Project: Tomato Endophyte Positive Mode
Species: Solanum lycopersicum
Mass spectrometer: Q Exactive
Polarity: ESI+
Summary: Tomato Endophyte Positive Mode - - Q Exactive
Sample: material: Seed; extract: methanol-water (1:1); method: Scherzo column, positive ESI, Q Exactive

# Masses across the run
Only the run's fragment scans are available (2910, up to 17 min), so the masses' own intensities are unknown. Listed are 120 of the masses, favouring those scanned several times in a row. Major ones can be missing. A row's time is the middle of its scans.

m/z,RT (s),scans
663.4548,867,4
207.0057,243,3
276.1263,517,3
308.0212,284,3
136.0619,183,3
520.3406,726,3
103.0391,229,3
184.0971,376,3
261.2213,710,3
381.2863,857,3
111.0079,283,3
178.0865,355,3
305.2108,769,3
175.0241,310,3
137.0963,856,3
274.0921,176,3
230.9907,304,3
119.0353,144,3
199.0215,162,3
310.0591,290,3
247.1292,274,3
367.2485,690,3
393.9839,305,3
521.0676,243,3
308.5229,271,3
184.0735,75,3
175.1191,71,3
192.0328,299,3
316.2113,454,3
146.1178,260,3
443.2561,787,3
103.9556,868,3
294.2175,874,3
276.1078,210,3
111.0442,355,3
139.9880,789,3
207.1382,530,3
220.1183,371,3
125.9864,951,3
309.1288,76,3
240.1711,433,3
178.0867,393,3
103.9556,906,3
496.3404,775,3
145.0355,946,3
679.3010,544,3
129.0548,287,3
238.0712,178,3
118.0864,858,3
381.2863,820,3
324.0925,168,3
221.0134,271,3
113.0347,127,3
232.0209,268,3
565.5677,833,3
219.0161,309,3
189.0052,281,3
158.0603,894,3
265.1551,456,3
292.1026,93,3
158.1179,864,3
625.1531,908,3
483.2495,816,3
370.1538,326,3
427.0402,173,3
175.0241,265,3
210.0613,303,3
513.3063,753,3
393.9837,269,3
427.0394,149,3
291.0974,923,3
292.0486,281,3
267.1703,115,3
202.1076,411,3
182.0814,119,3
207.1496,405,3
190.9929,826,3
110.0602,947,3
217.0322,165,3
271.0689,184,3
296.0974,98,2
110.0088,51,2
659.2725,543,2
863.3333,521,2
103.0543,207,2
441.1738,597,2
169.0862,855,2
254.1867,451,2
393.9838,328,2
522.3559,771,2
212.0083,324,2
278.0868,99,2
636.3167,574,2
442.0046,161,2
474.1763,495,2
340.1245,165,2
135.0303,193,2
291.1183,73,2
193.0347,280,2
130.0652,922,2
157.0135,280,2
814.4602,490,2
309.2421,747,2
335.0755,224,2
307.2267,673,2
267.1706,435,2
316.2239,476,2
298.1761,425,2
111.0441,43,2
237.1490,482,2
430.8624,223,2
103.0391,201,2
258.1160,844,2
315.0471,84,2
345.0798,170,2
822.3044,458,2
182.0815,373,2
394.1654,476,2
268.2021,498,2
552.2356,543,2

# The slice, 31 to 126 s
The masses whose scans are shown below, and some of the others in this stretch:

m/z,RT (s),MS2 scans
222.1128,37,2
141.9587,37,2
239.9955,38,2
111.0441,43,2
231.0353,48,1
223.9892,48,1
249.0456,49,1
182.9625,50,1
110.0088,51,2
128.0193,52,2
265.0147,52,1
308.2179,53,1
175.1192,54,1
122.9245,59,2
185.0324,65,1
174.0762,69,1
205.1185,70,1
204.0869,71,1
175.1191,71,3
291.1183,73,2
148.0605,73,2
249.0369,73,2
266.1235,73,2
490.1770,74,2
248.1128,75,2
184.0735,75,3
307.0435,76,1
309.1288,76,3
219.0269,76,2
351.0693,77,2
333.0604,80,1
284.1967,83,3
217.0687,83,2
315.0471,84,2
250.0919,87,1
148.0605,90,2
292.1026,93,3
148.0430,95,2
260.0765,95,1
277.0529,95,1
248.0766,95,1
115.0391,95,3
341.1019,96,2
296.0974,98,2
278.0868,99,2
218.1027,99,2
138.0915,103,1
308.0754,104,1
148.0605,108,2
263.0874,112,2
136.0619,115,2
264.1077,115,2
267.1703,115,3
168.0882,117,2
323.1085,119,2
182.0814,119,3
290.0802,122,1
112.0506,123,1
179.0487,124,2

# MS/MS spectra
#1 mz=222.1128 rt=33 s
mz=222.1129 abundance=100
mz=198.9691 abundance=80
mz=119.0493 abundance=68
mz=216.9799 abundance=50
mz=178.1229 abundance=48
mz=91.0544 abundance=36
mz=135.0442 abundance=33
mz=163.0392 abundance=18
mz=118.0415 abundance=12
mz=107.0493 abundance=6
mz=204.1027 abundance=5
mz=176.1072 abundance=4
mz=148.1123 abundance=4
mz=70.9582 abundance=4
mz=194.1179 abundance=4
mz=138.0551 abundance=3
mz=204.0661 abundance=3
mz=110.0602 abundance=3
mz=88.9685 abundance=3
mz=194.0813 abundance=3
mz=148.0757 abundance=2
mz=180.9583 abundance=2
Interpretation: Composition C12H16NO3+; not identified further.
Fragment ions: m/z 91.0544 C7H7+; m/z 107.0493 C7H7O+; m/z 118.0415 C8H6O+•; m/z 119.0493 C8H7O+; m/z 135.0442 C8H7O2+ loss of C4H9NO; m/z 138.0551 C7H8NO2+ loss of C5H8O; m/z 148.1123 C10H14N+ loss of C2H2O3; m/z 163.0392 C9H7O3+ loss of C3H9N; m/z 176.1072 C11H14NO+ loss of CH2O2; m/z 178.1229 C11H16NO+ loss of CO2; m/z 194.1179 C11H16NO2+ loss of CO; m/z 204.1027 C12H14NO2+ loss of H2O; m/z 222.1129 C12H16NO3+ (precursor)

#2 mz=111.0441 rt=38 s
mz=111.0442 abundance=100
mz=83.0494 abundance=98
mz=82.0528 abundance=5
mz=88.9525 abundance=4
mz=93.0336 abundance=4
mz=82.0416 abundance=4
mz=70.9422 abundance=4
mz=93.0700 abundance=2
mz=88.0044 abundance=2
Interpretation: Likely formula C6H6O2 ([M+H]+, ion C6H7O2+).
Chance of each structure for C6H6O2 [M+H]+: 0.09 Hydroquinone, Oc1ccc(O)cc1; 0.06 Resorcinol, Oc1cccc(O)c1; 0.06 Catechol, Oc1ccccc1O; 0.04 5-Methylfurfural, Cc1ccc(C=O)o1; 0.75 other
Fragment ions: m/z 83.0494 C5H7O+ loss of CO; m/z 111.0442 C6H7O2+ (precursor)

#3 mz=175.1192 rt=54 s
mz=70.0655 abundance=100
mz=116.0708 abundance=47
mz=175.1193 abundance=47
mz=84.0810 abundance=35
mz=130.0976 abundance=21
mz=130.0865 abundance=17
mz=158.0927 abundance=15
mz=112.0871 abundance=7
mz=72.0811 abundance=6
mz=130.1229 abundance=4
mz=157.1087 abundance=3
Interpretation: [M+H]+ of C6H14N4O2, probably Arginine, NC(N)=NCCCC(N)C(=O)O. Likely class: Carboxylic acids and derivatives.
Chance of each structure for C6H14N4O2 [M+H]+: 0.82 Arginine, NC(N)=NCCCC(N)C(=O)O; 0.18 other
Fragment ions: m/z 70.0655 C4H8N+; m/z 72.0811 C4H10N+; m/z 84.0810 C5H10N+ loss of CH5N3O2; m/z 112.0871 C5H10N3+ loss of CH5NO2; m/z 116.0708 C5H10NO2+ (*CCCC(N)C(=O)O); m/z 130.0976 C5H12N3O+ loss of CH3NO; m/z 158.0927 C6H12N3O2+ loss of NH3; m/z 175.1193 C6H15N4O2+ (precursor)

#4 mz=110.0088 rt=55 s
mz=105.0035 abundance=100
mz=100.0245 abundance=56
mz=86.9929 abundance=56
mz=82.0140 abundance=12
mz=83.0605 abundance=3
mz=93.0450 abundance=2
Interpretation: Reads as magnesium adduct ion (MgC3H4NO2+).

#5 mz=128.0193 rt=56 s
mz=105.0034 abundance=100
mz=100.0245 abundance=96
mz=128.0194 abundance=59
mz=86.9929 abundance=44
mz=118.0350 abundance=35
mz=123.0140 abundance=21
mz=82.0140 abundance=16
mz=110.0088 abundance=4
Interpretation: Reads as magnesium adduct ion (MgC3H6NO3+).

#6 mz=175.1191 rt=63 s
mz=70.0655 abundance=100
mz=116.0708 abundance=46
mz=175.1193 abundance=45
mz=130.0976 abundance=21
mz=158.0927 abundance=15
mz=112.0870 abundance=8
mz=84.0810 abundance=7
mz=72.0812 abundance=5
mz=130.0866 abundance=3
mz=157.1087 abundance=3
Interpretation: [M+H]+ of C6H14N4O2, probably Arginine, NC(N)=NCCCC(N)C(=O)O. Likely class: Carboxylic acids and derivatives.
Chance of each structure for C6H14N4O2 [M+H]+: 0.84 Arginine, NC(N)=NCCCC(N)C(=O)O; 0.16 other
Fragment ions: m/z 70.0655 C4H8N+; m/z 72.0812 C4H10N+; m/z 84.0810 C5H10N+ loss of CH5N3O2; m/z 112.0870 C5H10N3+ loss of CH5NO2; m/z 116.0708 C5H10NO2+ (*CCCC(N)C(=O)O); m/z 130.0976 C5H12N3O+ loss of CH3NO; m/z 158.0927 C6H12N3O2+ loss of NH3; m/z 175.1193 C6H15N4O2+ (precursor)

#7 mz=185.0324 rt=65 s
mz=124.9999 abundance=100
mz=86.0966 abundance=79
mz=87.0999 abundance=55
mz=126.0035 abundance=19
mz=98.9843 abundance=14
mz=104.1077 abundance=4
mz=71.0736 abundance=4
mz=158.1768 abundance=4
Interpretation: Ion formula probably C5H10KN2O3+. This ion alone may not settle the call.

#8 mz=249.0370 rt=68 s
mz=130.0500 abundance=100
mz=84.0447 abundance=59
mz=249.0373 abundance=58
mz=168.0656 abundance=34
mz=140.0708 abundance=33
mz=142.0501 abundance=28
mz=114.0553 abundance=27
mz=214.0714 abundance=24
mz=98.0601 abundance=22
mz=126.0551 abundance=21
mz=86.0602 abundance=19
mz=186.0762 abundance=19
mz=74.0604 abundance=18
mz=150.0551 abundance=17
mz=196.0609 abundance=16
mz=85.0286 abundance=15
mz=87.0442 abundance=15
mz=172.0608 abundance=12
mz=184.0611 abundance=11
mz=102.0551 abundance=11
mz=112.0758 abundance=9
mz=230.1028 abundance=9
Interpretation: Ion formula probably C10H10NaO6+. This ion alone may not settle the call. Much of the strong signal is not assigned to this ion.

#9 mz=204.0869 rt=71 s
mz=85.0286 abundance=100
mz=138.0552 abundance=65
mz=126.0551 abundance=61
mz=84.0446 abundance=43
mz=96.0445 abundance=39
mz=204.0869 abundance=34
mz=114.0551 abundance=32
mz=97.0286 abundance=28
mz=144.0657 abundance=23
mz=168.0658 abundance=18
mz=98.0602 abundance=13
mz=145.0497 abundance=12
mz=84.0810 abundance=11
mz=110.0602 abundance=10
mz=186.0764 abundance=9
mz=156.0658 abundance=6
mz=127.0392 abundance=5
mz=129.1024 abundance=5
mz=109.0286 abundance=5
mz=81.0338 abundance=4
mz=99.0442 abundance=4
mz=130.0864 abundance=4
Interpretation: [M+H-H2O]+ of C8H15NO6; best candidate, uncertain: N-acetylglucosamine, CC(=O)NC1C(O)OC(CO)C(O)C1O. Likely class: Organooxygen compounds.
Chance of each structure: 0.56 N-acetylglucosamine, CC(=O)NC1C(O)OC(CO)C(O)C1O as [M+H-H2O]+; 0.09 N-Acetyl-glucopyranosylamine, CC(=O)NC1OC(CO)C(O)C(O)C1O as [M+H-H2O]+; 0.03 CC1=NC2C(O1)OC(CO)C(O)C2O as [M+H]+; 0.32 other
Fragment ions: m/z 84.0446 C4H6NO+; m/z 84.0810 C5H10N+; m/z 85.0286 C4H5O2+; m/z 96.0445 C5H6NO+; m/z 97.0286 C5H5O2+; m/z 98.0602 C5H8NO+; m/z 109.0286 C6H5O2+; m/z 110.0602 C6H8NO+ loss of C2H6O4; m/z 114.0551 C5H8NO2+ loss of C3H6O3; m/z 126.0551 C6H8NO2+ loss of C2H6O3; m/z 127.0392 C6H7O3+ loss of C2H7NO2; m/z 138.0552 C7H8NO2+; m/z 144.0657 C6H10NO3+ loss of C2H4O2; m/z 145.0497 C6H9O4+ loss of C2H5NO; m/z 156.0658 C7H10NO3+ loss of CH4O2; m/z 168.0658 C8H10NO3+ loss of 2 H2O; m/z 186.0764 C8H12NO4+ loss of H2O; m/z 204.0869 C8H14NO5+ (precursor)

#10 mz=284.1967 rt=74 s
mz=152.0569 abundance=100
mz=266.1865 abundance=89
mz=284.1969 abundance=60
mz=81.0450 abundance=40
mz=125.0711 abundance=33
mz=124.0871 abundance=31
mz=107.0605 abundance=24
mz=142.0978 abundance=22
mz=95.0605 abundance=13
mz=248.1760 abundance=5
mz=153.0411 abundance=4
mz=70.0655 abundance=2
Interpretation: Likely formula C14H25N3O3 ([M+H]+, ion C14H26N3O3+). A better scan would help confirm this.
Fragment ions: m/z 81.0450 C4H5N2+; m/z 95.0605 C5H7N2+; m/z 107.0605 C6H7N2+; m/z 124.0871 C6H10N3+; m/z 125.0711 C6H9N2O+; m/z 142.0978 C6H12N3O+; m/z 248.1760 C14H22N3O+ loss of 2 H2O; m/z 266.1865 C14H24N3O2+ loss of H2O; m/z 284.1969 C14H26N3O3+ (precursor)

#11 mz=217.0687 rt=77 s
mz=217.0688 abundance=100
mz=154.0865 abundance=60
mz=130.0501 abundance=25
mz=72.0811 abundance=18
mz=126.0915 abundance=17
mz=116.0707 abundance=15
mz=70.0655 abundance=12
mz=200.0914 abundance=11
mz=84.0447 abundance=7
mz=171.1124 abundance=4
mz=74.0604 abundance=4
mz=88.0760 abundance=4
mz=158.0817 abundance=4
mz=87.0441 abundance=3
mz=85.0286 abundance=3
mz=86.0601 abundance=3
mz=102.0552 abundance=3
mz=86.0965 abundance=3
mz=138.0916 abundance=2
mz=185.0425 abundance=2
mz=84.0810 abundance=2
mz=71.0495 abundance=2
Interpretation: Small ions: 87.0441 C4H7O2+, 84.0447 C4H6NO+, 74.0604 C3H8NO+, 70.0655 C4H8N+. Commonly read as 70.0655 (proline immonium), though other structures fit.

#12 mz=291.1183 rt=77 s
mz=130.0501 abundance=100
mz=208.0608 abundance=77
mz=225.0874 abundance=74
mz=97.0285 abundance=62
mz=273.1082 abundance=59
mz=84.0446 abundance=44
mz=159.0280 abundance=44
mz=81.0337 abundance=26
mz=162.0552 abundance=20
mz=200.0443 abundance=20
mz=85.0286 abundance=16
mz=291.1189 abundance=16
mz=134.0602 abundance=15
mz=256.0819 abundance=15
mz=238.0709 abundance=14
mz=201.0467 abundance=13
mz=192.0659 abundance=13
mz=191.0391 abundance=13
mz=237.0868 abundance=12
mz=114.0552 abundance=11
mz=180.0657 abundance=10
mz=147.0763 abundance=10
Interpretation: Likely formula C11H18N2O7 ([M+H]+, ion C11H19N2O7+). Likely class: Carboxylic acids and derivatives.
Chance of each structure: 0.25 Chrysopine, NC(=O)CCC1NCC2(OCC(O)C(O)C2O)OC1=O as [M+H]+; 0.21 NC(=O)CCC(NCC(=O)C(O)C(O)C(O)CO)C(=O)O as [M+H-H2O]+; 0.54 other
Fragment ions: m/z 81.0337 C5H5O+; m/z 84.0446 C4H6NO+; m/z 85.0286 C4H5O2+; m/z 97.0285 C5H5O2+; m/z 114.0552 C5H8NO2+; m/z 130.0501 C5H8NO3+; m/z 134.0602 C8H8NO+; m/z 147.0763 C5H11N2O3+; m/z 162.0552 C9H8NO2+; m/z 180.0657 C9H10NO3+; m/z 192.0659 C10H10NO3+; m/z 208.0608 C10H10NO4+; m/z 225.0874 C10H13N2O4+; m/z 237.0868 C11H13N2O4+ loss of 3 H2O; m/z 238.0709 C11H12NO5+ loss of 2 H2O + NH3; m/z 256.0819 C11H14NO6+ loss of H2O + NH3; m/z 273.1082 C11H17N2O6+ loss of H2O; m/z 291.1189 C11H19N2O7+ (precursor)

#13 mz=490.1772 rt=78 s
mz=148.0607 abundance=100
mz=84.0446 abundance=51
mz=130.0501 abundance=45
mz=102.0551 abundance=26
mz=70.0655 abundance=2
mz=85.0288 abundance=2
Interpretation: Reads as magnesium adduct ion (MgC17H30N4O11+).

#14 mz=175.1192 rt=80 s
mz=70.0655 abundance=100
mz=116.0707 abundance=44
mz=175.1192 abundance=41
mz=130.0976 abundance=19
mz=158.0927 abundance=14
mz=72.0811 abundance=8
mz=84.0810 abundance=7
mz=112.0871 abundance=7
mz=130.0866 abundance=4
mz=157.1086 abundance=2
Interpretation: [M+H]+ of C6H14N4O2, probably Arginine, NC(N)=NCCCC(N)C(=O)O. Likely class: Carboxylic acids and derivatives.
Chance of each structure for C6H14N4O2 [M+H]+: 0.84 Arginine, NC(N)=NCCCC(N)C(=O)O; 0.16 other
Fragment ions: m/z 70.0655 C4H8N+; m/z 72.0811 C4H10N+; m/z 84.0810 C5H10N+ loss of CH5N3O2; m/z 112.0871 C5H10N3+ loss of CH5NO2; m/z 116.0707 C5H10NO2+ (*CCCC(N)C(=O)O); m/z 130.0976 C5H12N3O+ loss of CH3NO; m/z 158.0927 C6H12N3O2+ loss of NH3; m/z 175.1192 C6H15N4O2+ (precursor)

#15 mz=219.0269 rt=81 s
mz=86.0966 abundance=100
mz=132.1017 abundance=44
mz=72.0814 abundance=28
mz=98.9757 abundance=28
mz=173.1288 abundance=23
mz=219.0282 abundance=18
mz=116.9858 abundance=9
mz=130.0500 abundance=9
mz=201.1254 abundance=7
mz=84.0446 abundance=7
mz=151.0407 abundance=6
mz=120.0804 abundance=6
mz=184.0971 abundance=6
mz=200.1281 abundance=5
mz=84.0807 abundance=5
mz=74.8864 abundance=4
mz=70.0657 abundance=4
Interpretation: Small ions: 130.0500 C5H8NO3+, 84.0446 C4H6NO+.

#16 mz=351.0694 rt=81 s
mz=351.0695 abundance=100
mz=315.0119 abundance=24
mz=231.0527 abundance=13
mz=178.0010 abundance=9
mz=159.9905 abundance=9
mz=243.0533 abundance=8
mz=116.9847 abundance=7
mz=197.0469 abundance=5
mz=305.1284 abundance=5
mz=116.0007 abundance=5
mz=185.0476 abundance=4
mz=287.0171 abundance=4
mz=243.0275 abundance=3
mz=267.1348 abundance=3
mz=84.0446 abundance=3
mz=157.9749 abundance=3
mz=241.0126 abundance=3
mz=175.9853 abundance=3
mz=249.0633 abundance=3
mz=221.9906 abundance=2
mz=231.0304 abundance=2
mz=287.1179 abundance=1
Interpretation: Likely metal adduct ion.

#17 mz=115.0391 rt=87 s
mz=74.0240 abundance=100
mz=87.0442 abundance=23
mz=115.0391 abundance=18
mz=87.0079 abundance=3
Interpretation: Likely formula C5H6O3 ([M+H]+, ion C5H7O3+). Much of the strong signal is not assigned to this ion.

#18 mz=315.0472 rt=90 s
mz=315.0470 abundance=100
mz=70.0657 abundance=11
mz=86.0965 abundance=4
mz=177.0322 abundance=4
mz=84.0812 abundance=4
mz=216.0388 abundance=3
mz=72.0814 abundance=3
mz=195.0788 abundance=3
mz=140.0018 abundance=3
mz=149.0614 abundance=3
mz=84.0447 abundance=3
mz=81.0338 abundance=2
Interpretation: Small ions: 86.0965 C5H12N+, 84.0812 C5H10N+, 84.0447 C4H6NO+, 81.0338 C5H5O+, 72.0814 C4H10N+, 70.0657 C4H8N+. Commonly read as 86.0965 (leucine or isoleucine immonium), 84.0812 (lysine or pipecolate immonium), 84.0447 (glutamate or glutamine fragment), though other structures fit.

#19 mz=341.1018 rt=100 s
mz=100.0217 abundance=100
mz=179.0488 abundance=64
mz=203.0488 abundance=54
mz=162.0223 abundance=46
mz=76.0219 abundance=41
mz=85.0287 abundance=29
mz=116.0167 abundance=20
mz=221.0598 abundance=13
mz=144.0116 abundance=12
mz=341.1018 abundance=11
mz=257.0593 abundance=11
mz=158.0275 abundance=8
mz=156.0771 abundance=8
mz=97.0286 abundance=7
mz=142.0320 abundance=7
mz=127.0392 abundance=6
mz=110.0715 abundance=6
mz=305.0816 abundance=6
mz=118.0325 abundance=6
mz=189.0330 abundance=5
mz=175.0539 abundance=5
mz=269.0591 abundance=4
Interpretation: Likely formula C11H20N2O8S ([M+H]+, ion C11H21N2O8S+).
Fragment ions: m/z 76.0219 C2H6NS+; m/z 85.0287 C4H5O2+; m/z 97.0286 C5H5O2+; m/z 100.0217 C4H6NS+; m/z 116.0167 C4H6NOS+; m/z 118.0325 C4H8NOS+; m/z 127.0392 C6H7O3+; m/z 142.0320 C6H8NOS+; m/z 144.0116 C5H6NO2S+; m/z 158.0275 C6H8NO2S+; m/z 162.0223 C5H8NO3S+; m/z 175.0539 C6H11N2O2S+; m/z 179.0488 C5H11N2O3S+; m/z 189.0330 C6H9N2O3S+; m/z 203.0488 C7H11N2O3S+; m/z 221.0598 C7H13N2O4S+; m/z 257.0593 C10H13N2O4S+; m/z 305.0816 C11H17N2O6S+ loss of 2 H2O; m/z 341.1018 C11H21N2O8S+ (precursor)

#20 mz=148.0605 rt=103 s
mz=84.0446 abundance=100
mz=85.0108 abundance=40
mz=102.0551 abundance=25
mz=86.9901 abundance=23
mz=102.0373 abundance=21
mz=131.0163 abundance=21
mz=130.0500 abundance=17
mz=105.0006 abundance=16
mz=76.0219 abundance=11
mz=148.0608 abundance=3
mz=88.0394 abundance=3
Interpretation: [M+H]+ of C5H9NO4, probably glutamic acid, NC(CCC(=O)O)C(=O)O. Likely class: Carboxylic acids and derivatives.
Chance of each structure for C5H9NO4 [M+H]+: 0.72 glutamic acid, NC(CCC(=O)O)C(=O)O; 0.03 4-amino-4-formyloxybutanoic acid, NC(CCC(=O)O)OC=O; 0.03 3-hydroxypropionyl glycine, O=C(O)CNC(=O)CCO (in silico); 0.22 other
Fragment ions: m/z 84.0446 C4H6NO+ loss of CH2O2 + H2O; m/z 102.0551 C4H8NO2+ loss of CH2O2; m/z 130.0500 C5H8NO3+ loss of H2O; m/z 148.0608 C5H10NO4+ (precursor)

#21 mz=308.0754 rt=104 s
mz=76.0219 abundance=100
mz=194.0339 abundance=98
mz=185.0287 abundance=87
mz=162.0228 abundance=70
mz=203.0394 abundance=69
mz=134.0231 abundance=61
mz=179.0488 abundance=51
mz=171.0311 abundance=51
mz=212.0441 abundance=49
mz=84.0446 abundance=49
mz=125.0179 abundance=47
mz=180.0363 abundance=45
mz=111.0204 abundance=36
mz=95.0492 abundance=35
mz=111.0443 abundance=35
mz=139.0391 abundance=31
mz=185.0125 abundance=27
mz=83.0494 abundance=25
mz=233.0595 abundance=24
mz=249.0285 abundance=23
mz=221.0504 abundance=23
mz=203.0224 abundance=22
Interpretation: Small ions: 139.0391 C7H7O3+, 111.0443 C6H7O2+, 95.0492 C6H7O+, 84.0446 C4H6NO+, 83.0494 C5H7O+. Commonly read as 84.0446 (glutamate or glutamine fragment), though other structures fit.

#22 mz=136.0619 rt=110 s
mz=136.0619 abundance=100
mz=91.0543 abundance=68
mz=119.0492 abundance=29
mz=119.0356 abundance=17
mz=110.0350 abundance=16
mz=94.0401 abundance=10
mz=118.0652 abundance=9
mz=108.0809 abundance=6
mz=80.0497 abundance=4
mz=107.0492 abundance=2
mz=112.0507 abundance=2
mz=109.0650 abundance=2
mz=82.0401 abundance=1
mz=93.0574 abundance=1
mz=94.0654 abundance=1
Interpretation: Composition C5H6N5+; not identified further.

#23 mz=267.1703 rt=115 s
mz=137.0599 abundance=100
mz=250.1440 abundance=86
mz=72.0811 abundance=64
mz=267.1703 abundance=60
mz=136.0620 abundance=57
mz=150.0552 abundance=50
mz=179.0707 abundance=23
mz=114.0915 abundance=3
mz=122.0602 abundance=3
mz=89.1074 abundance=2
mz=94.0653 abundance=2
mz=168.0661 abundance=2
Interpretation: Tentatively COc1cc(CCC(=O)NCCCCN)ccc1O or a related isomer (C14H22N2O3, [M+H]+). Likely class: Phenols.
Chance of each structure for C14H22N2O3 [M+H]+: 0.44 COc1cc(CCC(=O)NCCCCN)ccc1O; 0.56 other
Fragment ions: m/z 72.0811 C4H10N+; m/z 137.0599 C8H9O2+; m/z 150.0552 C8H8NO2+; m/z 179.0707 C10H11O3+ loss of C4H12N2; m/z 250.1440 C14H20NO3+ loss of NH3; m/z 267.1703 C14H23N2O3+ (precursor)

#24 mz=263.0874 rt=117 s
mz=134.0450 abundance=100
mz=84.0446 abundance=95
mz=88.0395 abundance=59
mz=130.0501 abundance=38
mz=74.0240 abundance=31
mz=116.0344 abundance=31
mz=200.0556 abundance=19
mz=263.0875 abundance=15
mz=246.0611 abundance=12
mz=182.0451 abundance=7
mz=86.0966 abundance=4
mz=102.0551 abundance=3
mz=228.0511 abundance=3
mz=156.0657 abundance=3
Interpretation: [M+H]+ of C9H14N2O7; best candidate, uncertain: Glutamylaspartate, NC(CCC(=O)NC(CC(=O)O)C(=O)O)C(=O)O.
Chance of each structure for C9H14N2O7 [M+H]+: 0.67 Glutamylaspartate, NC(CCC(=O)NC(CC(=O)O)C(=O)O)C(=O)O; 0.33 other
Fragment ions: m/z 74.0240 C2H4NO2+; m/z 84.0446 C4H6NO+; m/z 88.0395 C3H6NO2+; m/z 116.0344 C4H6NO3+; m/z 130.0501 C5H8NO3+; m/z 134.0450 C4H8NO4+; m/z 182.0451 C8H8NO4+; m/z 200.0556 C8H10NO5+ loss of CH5NO2; m/z 246.0611 C9H12NO7+ loss of NH3; m/z 263.0875 C9H15N2O7+ (precursor)

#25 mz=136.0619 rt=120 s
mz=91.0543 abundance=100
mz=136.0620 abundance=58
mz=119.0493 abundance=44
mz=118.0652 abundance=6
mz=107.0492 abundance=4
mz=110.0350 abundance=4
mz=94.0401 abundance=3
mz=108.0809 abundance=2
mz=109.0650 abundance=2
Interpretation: Composition C5H6N5+; not identified further. Much of the strong signal is not assigned to this ion.

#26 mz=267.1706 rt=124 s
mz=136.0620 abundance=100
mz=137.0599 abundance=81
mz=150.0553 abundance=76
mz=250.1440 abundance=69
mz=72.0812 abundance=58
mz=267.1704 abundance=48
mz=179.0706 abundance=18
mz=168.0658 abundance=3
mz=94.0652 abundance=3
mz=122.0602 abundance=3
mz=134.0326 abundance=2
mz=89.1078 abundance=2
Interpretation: Composition C14H23N2O3+; not identified further. Likely class: Phenols.
Fragment ions: m/z 72.0812 C4H10N+; m/z 137.0599 C8H9O2+; m/z 150.0553 C8H8NO2+; m/z 179.0706 C10H11O3+ loss of C4H12N2; m/z 250.1440 C14H20NO3+ loss of NH3; m/z 267.1704 C14H23N2O3+ (precursor)

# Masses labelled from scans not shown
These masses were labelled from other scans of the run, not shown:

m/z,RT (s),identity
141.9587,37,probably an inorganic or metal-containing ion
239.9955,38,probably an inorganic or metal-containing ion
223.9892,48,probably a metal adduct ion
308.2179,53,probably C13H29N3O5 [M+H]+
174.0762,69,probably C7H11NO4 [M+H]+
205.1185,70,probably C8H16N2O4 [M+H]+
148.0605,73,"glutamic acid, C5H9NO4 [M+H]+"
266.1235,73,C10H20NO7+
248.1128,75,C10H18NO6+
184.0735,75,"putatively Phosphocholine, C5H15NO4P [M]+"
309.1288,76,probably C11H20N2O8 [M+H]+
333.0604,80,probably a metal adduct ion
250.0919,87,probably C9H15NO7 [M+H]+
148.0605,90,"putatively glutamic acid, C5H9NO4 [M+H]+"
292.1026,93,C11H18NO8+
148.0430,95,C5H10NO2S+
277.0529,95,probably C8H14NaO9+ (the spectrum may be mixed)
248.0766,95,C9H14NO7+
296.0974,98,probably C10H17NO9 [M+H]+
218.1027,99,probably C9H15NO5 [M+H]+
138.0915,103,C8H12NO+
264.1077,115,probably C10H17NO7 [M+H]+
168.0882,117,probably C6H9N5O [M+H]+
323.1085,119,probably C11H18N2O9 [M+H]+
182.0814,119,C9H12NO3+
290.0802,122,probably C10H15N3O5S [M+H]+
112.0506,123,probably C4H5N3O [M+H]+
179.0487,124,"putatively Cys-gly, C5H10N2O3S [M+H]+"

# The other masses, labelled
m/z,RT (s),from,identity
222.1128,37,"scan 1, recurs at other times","C12H16NO3+ (perhaps background, or a peak's tail)"
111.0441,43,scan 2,probably C6H6O2 [M+H]+
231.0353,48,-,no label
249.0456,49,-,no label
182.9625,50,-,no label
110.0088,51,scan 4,probably a magnesium adduct ion
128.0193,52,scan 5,probably a magnesium adduct ion
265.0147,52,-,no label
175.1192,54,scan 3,"likely Arginine, C6H14N4O2 [M+H]+"
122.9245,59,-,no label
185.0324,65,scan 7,tentatively C5H10KN2O3+
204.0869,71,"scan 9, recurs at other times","tentatively N-acetylglucosamine, C8H15NO6 [M+H-H2O]+ (perhaps background, or a peak's tail)"
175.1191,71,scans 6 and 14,"likely Arginine, C6H14N4O2 [M+H]+"
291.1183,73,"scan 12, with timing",probably [M+H-H2O]+ of the molecule that gives 309.1288 (C11H20N2O8)
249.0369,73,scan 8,tentatively C10H10NaO6+ (the spectrum may be mixed)
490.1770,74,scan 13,probably a magnesium adduct ion
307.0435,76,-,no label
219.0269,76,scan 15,no label
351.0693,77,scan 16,probably a metal adduct ion
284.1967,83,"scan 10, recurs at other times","probably C14H25N3O3 [M+H]+ (perhaps background, or a peak's tail)"
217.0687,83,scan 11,no label
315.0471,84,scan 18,no label
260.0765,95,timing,probably [M+H-2H2O]+ of the molecule that gives 296.0974 (C10H17NO9)
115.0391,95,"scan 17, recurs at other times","probably C5H6O3 [M+H]+ (the spectrum may be mixed) (perhaps background, or a peak's tail)"
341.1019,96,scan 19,probably C11H20N2O8S [M+H]+
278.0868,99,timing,probably [M+H-H2O]+ of the molecule that gives 296.0974 (C10H17NO9)
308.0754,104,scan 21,no label
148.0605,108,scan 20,"likely glutamic acid, C5H9NO4 [M+H]+"
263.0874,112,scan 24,"tentatively Glutamylaspartate, C9H14N2O7 [M+H]+"
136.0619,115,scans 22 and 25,probably C5H6N5+
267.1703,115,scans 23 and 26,"tentatively COc1cc(CCC(=O)NCCCCN)ccc1O or an isomer, C14H22N2O3 [M+H]+"

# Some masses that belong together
- At 76 s, 2 masses probably come from one molecule, C11H20N2O8: 309.1288 [M+H]+ and 291.1183 [M+H-H2O]+.
- At 98 s, 3 masses probably come from one molecule, C10H17NO9: 296.0974 [M+H]+, 278.0868 [M+H-H2O]+ and 260.0765 [M+H-2H2O]+.